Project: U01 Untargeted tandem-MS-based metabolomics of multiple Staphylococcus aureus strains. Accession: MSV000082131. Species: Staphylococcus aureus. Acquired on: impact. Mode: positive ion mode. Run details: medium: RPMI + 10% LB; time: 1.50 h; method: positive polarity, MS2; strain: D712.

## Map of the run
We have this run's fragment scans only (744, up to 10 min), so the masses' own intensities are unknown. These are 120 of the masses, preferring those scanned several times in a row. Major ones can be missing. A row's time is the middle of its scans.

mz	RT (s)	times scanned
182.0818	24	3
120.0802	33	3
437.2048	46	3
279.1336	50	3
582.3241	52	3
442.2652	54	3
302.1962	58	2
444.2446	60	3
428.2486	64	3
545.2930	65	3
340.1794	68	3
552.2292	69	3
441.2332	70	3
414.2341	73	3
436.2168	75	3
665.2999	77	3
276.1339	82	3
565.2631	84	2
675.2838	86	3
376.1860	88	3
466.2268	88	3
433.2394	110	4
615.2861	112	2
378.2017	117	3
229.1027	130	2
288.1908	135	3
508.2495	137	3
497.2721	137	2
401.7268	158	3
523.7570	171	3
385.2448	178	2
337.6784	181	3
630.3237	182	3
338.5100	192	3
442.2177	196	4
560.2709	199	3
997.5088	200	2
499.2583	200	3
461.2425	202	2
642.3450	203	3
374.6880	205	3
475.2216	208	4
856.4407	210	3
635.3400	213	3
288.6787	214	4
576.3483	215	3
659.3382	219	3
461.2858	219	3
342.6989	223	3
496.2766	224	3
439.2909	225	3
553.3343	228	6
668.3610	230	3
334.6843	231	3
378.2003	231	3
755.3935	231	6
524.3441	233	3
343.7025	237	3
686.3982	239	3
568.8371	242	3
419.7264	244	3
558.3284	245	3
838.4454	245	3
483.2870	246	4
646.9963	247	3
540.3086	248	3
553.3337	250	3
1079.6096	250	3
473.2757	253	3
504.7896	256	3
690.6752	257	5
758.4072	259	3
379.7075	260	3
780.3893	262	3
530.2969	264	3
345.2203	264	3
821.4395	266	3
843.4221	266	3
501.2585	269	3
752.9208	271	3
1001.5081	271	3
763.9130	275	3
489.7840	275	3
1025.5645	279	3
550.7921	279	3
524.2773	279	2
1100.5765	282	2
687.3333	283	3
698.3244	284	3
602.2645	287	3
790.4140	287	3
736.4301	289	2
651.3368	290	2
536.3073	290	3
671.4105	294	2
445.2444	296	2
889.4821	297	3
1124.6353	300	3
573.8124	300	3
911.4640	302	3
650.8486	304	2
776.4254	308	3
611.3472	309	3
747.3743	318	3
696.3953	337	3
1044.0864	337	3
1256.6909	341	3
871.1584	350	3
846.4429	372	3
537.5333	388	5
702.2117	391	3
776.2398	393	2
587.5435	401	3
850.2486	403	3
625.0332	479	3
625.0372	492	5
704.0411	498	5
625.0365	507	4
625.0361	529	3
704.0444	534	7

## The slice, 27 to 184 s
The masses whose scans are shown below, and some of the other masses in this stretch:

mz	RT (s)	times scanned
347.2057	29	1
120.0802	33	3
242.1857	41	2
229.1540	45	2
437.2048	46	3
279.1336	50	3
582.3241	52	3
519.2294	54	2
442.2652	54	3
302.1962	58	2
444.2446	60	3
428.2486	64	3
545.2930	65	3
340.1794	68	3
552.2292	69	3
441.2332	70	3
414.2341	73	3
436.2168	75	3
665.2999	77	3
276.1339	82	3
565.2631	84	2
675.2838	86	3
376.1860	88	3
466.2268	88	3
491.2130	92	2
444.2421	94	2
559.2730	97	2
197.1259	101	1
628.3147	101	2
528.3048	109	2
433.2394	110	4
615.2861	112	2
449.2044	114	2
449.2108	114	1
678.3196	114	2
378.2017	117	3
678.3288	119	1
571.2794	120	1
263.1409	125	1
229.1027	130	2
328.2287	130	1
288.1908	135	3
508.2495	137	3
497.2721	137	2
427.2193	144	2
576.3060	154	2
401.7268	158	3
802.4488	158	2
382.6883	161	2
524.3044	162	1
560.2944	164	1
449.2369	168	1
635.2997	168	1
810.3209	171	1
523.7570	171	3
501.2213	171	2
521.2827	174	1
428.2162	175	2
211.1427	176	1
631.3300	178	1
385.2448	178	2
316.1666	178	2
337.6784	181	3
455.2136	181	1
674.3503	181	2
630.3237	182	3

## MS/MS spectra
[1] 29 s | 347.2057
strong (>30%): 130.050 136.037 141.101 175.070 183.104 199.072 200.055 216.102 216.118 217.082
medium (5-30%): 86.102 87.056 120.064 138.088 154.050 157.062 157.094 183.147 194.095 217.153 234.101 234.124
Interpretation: Small ions: 120.064 C4H10NO3+, 87.056 C3H7N2O+.

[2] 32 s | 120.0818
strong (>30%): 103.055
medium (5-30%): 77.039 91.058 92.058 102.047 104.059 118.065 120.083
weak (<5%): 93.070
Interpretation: Ion formula probably C8H10N+. This scan alone may not settle the call.

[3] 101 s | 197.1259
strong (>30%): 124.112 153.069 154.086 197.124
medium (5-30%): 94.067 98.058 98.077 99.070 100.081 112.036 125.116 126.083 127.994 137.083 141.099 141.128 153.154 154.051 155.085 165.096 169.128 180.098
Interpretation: Ion formula probably C5H17N4O4+. Possibly formed in the source. Some main peaks are unassigned, so the spectrum may be mixed.

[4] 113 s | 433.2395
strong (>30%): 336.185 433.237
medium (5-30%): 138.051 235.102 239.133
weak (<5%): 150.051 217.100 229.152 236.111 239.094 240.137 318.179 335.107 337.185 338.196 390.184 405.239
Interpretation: [M+Na]+ of C20H34N4O5; a weak lead is CC(C)C(N)C(=O)NC(C(=O)N1CCCC1C(=O)N1CCCC1C(=O)O)C(C)C or something close to it.
Peak assignments: m/z 336.185 C15H27N3NaO4+ loss of C5H7NO; m/z 433.237 C20H34N4NaO5+ (precursor)

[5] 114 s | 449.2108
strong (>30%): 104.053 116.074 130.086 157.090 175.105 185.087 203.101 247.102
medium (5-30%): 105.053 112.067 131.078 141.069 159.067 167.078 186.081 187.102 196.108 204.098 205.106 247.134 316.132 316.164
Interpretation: Comes out with scan 4, and together they fit one molecule, C20H34N4O5, as [M+Na]+ there and [M+K]+ here. From this scan alone: Small ions: 141.069 C11H9+, 105.053 C4H9O3+.

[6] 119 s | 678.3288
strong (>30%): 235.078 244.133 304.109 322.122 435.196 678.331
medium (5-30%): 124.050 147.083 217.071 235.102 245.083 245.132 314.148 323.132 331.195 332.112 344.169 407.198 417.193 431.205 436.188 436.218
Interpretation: Formula candidates: C38H48NO10+ 0.13.

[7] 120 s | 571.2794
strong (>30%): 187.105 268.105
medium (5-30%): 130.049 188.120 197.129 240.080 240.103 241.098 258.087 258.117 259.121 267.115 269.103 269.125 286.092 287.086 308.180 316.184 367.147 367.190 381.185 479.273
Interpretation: Small ions: 130.049 C5H8NO3+.

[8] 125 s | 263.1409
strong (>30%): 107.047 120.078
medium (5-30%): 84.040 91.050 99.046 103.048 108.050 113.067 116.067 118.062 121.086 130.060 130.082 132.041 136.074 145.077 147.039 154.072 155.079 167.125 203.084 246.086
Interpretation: Likely formula C14H18N2O3 ([M+H]+, ion C14H19N2O3+). This scan alone may not settle the call.
Peak assignments: m/z 91.050 C2H7N2O2+ loss of C12H12O; m/z 121.086 C5H13O3+ loss of C9H6N2; m/z 136.074 C8H10NO+ loss of C6H9NO2

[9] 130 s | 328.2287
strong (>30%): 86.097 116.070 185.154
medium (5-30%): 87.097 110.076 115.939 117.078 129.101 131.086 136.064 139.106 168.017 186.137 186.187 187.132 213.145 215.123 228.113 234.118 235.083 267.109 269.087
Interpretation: Small ions: 116.070 C5H10NO2+, 86.097 C5H12N+.

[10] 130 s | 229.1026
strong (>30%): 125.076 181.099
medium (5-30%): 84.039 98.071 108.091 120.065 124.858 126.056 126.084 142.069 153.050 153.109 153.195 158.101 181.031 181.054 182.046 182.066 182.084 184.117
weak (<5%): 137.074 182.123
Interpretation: Neutral losses: CH4S to 181.099. Small ions: 120.065 C4H10NO3+.

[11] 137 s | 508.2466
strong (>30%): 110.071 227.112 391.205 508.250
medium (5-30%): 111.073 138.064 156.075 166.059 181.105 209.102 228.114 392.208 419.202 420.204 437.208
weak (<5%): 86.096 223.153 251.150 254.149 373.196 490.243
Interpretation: Likely formula C22H33N7O7 ([M+H]+, ion C22H34N7O7+). Class: Polypeptides.
Peak assignments: m/z 86.096 C5H12N+; m/z 110.071 C5H8N3+; m/z 254.149 C12H20N3O3+; m/z 391.205 C18H27N6O4+ loss of C4H7NO3; m/z 419.202 C19H27N6O5+ loss of C3H7NO2; m/z 437.208 C19H29N6O6+ loss of C3H5NO; m/z 508.250 C22H34N7O7+ (precursor)
Chance of each structure for C22H33N7O7 [M+H]+: CC(C)CC(NC(=O)CNC(=O)C1CCC(=O)N1)C(=O)NC(Cc1cnc[nH]1)C(=O)NC(C)C(=O)O (in silico): 0.12; CCC(C)C(NC(=O)CNC(=O)C1CCC(=O)N1)C(=O)NC(Cc1cnc[nH]1)C(=O)NC(C)C(=O)O (in silico): 0.07; not listed: 0.81

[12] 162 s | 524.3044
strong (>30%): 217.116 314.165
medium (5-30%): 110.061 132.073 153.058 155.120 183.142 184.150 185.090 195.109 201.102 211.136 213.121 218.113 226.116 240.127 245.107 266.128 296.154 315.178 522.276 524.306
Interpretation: Likely formula C25H41N5O7 ([M+H]+, ion C25H42N5O7+). This scan alone may not settle the call.
Peak assignments: m/z 195.109 C5H15N4O4+; m/z 201.102 C12H13N2O+; m/z 218.113 C8H16N3O4+; m/z 226.116 C10H16N3O3+; m/z 240.127 C6H18N5O5+; m/z 266.128 C16H16N3O+; m/z 296.154 C9H22N5O6+; m/z 314.165 C9H24N5O7+; m/z 524.306 C25H42N5O7+ (precursor)
Chance of each structure for C25H41N5O7 [M+H]+: CCC(C)C(NC(=O)C1CCCN1)C(=O)N1CCCC1C(=O)N1CCCC1C(=O)NC(C(=O)O)C(C)O (in silico): 0.11; not listed: 0.89

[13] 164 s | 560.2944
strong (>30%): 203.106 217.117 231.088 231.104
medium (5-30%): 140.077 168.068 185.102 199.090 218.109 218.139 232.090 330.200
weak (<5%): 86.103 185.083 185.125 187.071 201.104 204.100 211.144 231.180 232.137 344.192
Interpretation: Likely formula C24H41N5O10 ([M+H]+, ion C24H42N5O10+). This scan alone may not settle the call.
Peak assignments: m/z 185.102 C7H13N4O2+; m/z 199.090 C5H15N2O6+; m/z 203.106 C13H15O2+; m/z 204.100 C12H14NO2+; m/z 217.117 C9H17N2O4+; m/z 231.180 C10H23N4O2+; m/z 330.200 C15H28N3O5+
Chance of each structure for C24H41N5O10 [M+H]+: CCC(C)C(NC(=O)C(CCC(=O)O)NC(=O)C(N)C(C)O)C(=O)N1CCCC1C(=O)NC(C(=O)O)C(C)O (in silico): 0.11; CC(C)CC(NC(=O)C(CCC(=O)O)NC(=O)C(N)C(C)O)C(=O)N1CCCC1C(=O)NC(C(=O)O)C(C)O (in silico): 0.07; not listed: 0.82

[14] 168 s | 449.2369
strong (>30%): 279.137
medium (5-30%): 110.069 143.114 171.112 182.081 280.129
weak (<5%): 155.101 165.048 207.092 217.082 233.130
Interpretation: Likely formula C22H32N4O6 ([M+H]+, ion C22H33N4O6+). This scan alone may not settle the call.
Peak assignments: m/z 171.112 C8H15N2O2+; m/z 182.081 C9H12NO3+; m/z 217.082 C8H13N2O5+; m/z 279.137 C19H19O2+

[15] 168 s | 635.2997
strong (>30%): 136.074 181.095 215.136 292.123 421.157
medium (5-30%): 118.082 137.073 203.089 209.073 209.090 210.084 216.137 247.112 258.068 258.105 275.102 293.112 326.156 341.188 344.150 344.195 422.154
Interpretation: Likely formula C29H42N6O10 ([M+H]+, ion C29H43N6O10+). This scan alone may not settle the call.
Peak assignments: m/z 209.090 C10H13N2O3+; m/z 292.123 C9H18N5O6+; m/z 344.195 C19H26N3O3+; m/z 422.154 C19H24N3O8+
Chance of each structure for C29H42N6O10 [M+H]+: CC(C)C(NC(=O)C1CCCN1C(=O)C(CCC(=O)O)NC(=O)C(CCC(N)=O)NC(=O)C(N)Cc1ccc(O)cc1)C(=O)O (in silico): 0.17; not listed: 0.83

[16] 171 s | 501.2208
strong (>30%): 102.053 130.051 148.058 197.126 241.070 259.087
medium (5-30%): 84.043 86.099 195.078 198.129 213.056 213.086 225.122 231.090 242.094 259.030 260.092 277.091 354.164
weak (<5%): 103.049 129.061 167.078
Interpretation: Likely formula C21H32N4O10 ([M+H]+, ion C21H33N4O10+). Class: Polypeptides.
Peak assignments: m/z 84.043 C4H6NO+; m/z 103.049 C3H7N2O2+; m/z 197.126 C10H17N2O2+; m/z 213.086 C9H13N2O4+; m/z 225.122 C11H17N2O3+; m/z 231.090 C16H11N2+; m/z 242.094 C18H12N+; m/z 354.164 C16H24N3O6+ loss of C5H9NO4
Chance of each structure for C21H32N4O10 [M+H]+: CC(C)CC(NC(=O)C1CCC(=O)N1)C(=O)NC(CCC(=O)O)C(=O)NC(CCC(=O)O)C(=O)O (in silico): 0.08; CCC(C)C(NC(=O)C1CCC(=O)N1)C(=O)NC(CCC(=O)O)C(=O)NC(CCC(=O)O)C(=O)O (in silico): 0.07; not listed: 0.85

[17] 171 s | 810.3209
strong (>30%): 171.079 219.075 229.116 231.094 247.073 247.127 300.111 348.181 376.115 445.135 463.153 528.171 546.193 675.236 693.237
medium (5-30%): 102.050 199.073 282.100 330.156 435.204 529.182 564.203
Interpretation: Ion formula probably C31H52N7O16S+.
Peak assignments: m/z 171.079 C12H11O+; m/z 219.075 C11H11N2O3+; m/z 229.116 C10H17N2O4+
Chance of each structure for C31H51N7O16S [M+H]+: CSCCC(NC(=O)C(N)CC(=O)O)C(=O)NC(CCC(=O)O)C(=O)NC(CO)C(=O)NC(C(=O)NC(CCC(=O)O)C(=O)NC(C(=O)O)C(C)C)C(C)O (in silico): 0.12; not listed: 0.88

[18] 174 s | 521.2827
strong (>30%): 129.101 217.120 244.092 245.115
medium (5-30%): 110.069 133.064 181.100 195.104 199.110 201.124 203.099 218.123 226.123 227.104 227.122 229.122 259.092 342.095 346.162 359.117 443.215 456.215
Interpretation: Unknown.

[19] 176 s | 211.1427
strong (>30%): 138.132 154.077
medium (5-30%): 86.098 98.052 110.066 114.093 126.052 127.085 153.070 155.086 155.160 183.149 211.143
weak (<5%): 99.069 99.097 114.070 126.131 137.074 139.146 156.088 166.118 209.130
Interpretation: Ion formula probably C11H19N2O2+. Some main peaks are unassigned, so the spectrum may be mixed.

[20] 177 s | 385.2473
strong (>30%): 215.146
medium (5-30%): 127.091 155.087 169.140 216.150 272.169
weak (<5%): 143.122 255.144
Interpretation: Ion formula C18H33N4O5+; adduct and structure open. This scan alone may not settle the call.

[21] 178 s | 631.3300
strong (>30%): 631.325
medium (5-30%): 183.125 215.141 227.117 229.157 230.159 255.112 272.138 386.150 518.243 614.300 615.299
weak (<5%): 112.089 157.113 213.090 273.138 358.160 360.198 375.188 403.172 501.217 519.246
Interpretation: Ion formula probably C30H44N7O8+. The selected precursor is its M+1 isotope peak.

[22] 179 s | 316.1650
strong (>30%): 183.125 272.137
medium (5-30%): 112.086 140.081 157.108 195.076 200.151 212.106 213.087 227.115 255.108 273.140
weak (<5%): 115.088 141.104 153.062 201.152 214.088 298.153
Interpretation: Best formula C17H21N3O3 as [M+H]+; not identified further.
Peak assignments: m/z 112.086 C5H10N3+; m/z 140.081 C6H10N3O+ loss of C11H12O2; m/z 195.076 C9H11N2O3+ loss of C8H11N; m/z 212.106 C14H14NO+ loss of C3H8N2O2; m/z 227.115 C14H15N2O+ loss of C3H7NO2; m/z 272.137 C15H18N3O2+ loss of C2H4O

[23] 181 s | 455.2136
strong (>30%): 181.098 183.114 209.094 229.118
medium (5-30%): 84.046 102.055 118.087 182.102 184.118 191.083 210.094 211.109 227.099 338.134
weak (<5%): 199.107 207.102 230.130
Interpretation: Ion formula C20H31N4O8+; adduct and structure open.

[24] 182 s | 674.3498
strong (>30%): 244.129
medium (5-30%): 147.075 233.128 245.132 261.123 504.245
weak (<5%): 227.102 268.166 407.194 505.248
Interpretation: [M+H]+ of C32H47N7O9; a weak lead is CC(N)C(=O)NC(C(=O)N1CCCC1C(=O)NC(Cc1ccc(O)cc1)C(=O)N1CCCC1C(=O)NC(CCC(N)=O)C(=O)O)C(C)C or something close to it.
Peak assignments: m/z 147.075 C5H11N2O3+; m/z 233.128 C13H17N2O2+; m/z 261.123 C14H17N2O3+

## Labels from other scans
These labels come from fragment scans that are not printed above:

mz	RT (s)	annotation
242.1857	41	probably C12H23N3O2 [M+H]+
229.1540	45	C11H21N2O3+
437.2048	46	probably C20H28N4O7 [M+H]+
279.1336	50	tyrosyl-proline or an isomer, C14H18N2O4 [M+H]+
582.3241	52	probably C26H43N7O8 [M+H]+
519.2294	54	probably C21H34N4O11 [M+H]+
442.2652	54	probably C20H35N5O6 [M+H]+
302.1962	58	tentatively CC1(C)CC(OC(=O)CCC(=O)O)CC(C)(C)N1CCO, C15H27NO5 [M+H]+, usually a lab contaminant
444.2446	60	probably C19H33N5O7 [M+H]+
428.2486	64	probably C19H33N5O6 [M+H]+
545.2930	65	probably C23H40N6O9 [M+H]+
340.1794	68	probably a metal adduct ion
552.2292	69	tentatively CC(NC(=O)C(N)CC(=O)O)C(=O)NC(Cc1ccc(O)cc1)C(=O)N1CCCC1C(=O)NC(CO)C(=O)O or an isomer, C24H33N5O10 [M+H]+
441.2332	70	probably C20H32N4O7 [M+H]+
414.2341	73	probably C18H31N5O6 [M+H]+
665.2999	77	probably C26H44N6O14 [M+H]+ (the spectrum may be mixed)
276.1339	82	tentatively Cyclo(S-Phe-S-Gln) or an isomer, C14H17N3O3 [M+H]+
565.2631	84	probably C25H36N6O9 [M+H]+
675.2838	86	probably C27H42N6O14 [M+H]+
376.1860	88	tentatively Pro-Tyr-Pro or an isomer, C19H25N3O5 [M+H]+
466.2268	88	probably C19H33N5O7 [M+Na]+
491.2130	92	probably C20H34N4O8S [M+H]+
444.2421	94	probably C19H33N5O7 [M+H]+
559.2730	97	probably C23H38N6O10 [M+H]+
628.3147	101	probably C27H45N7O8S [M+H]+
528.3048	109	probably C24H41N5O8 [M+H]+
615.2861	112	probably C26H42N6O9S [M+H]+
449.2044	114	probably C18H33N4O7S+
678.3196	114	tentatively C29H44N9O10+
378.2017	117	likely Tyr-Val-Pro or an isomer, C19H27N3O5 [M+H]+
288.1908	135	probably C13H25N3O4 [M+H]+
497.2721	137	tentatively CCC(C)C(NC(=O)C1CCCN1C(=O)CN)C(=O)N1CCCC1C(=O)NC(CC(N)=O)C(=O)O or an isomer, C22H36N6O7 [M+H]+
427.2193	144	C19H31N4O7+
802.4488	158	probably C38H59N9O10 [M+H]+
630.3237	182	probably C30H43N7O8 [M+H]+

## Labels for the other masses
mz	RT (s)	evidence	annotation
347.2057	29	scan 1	unassigned
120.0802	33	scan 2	tentatively C8H10N+
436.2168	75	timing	probably [M+Na]+ of the molecule that gives 414.2341 (C18H31N5O6)
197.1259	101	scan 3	tentatively C5H17N4O4+ (the spectrum may be mixed)
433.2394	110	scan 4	tentatively CC(C)C(N)C(=O)NC(C(=O)N1CCCC1C(=O)N1CCCC1C(=O)O)C(C)C or an isomer, C20H34N4O5 [M+Na]+
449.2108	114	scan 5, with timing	probably [M+K]+ of the molecule that gives 433.2394 (C20H34N4O5)
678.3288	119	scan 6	unassigned
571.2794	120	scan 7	unassigned
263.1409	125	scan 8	probably C14H18N2O3 [M+H]+
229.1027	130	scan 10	unassigned
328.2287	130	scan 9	unassigned
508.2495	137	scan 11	probably C22H33N7O7 [M+H]+
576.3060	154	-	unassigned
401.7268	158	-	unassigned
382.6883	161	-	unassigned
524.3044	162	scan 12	probably C25H41N5O7 [M+H]+
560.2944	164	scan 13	probably C24H41N5O10 [M+H]+
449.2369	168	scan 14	probably C22H32N4O6 [M+H]+
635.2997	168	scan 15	probably C29H42N6O10 [M+H]+
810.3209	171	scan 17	tentatively C31H52N7O16S+
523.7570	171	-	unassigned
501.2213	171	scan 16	probably C21H32N4O10 [M+H]+
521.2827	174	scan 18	unassigned
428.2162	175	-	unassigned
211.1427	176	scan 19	tentatively C11H19N2O2+ (the spectrum may be mixed)
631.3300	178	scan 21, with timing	probably [2M+H]+ of the molecule that gives 316.1666 (C17H21N3O3)
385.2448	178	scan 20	probably C18H33N4O5+
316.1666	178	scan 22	probably C17H21N3O3 [M+H]+
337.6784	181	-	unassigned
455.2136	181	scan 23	probably C20H31N4O8+
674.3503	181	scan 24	tentatively CC(N)C(=O)NC(C(=O)N1CCCC1C(=O)NC(Cc1ccc(O)cc1)C(=O)N1CCCC1C(=O)NC(CCC(N)=O)C(=O)O)C(C)C or an isomer, C32H47N7O9 [M+H]+

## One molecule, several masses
- At 73 s, 2 masses probably come from one molecule, C18H31N5O6: 414.2341 [M+H]+ and 436.2168 [M+Na]+.
- At 110 s, 2 masses probably come from one molecule, tentatively CC(C)C(N)C(=O)NC(C(=O)N1CCCC1C(=O)N1CCCC1C(=O)O)C(C)C or an isomer (C20H34N4O5): 433.2394 [M+Na]+ and 449.2108 [M+K]+.
- At 178 s, 2 masses probably come from one molecule, C17H21N3O3: 316.1666 [M+H]+ and 631.3300 [2M+H]+.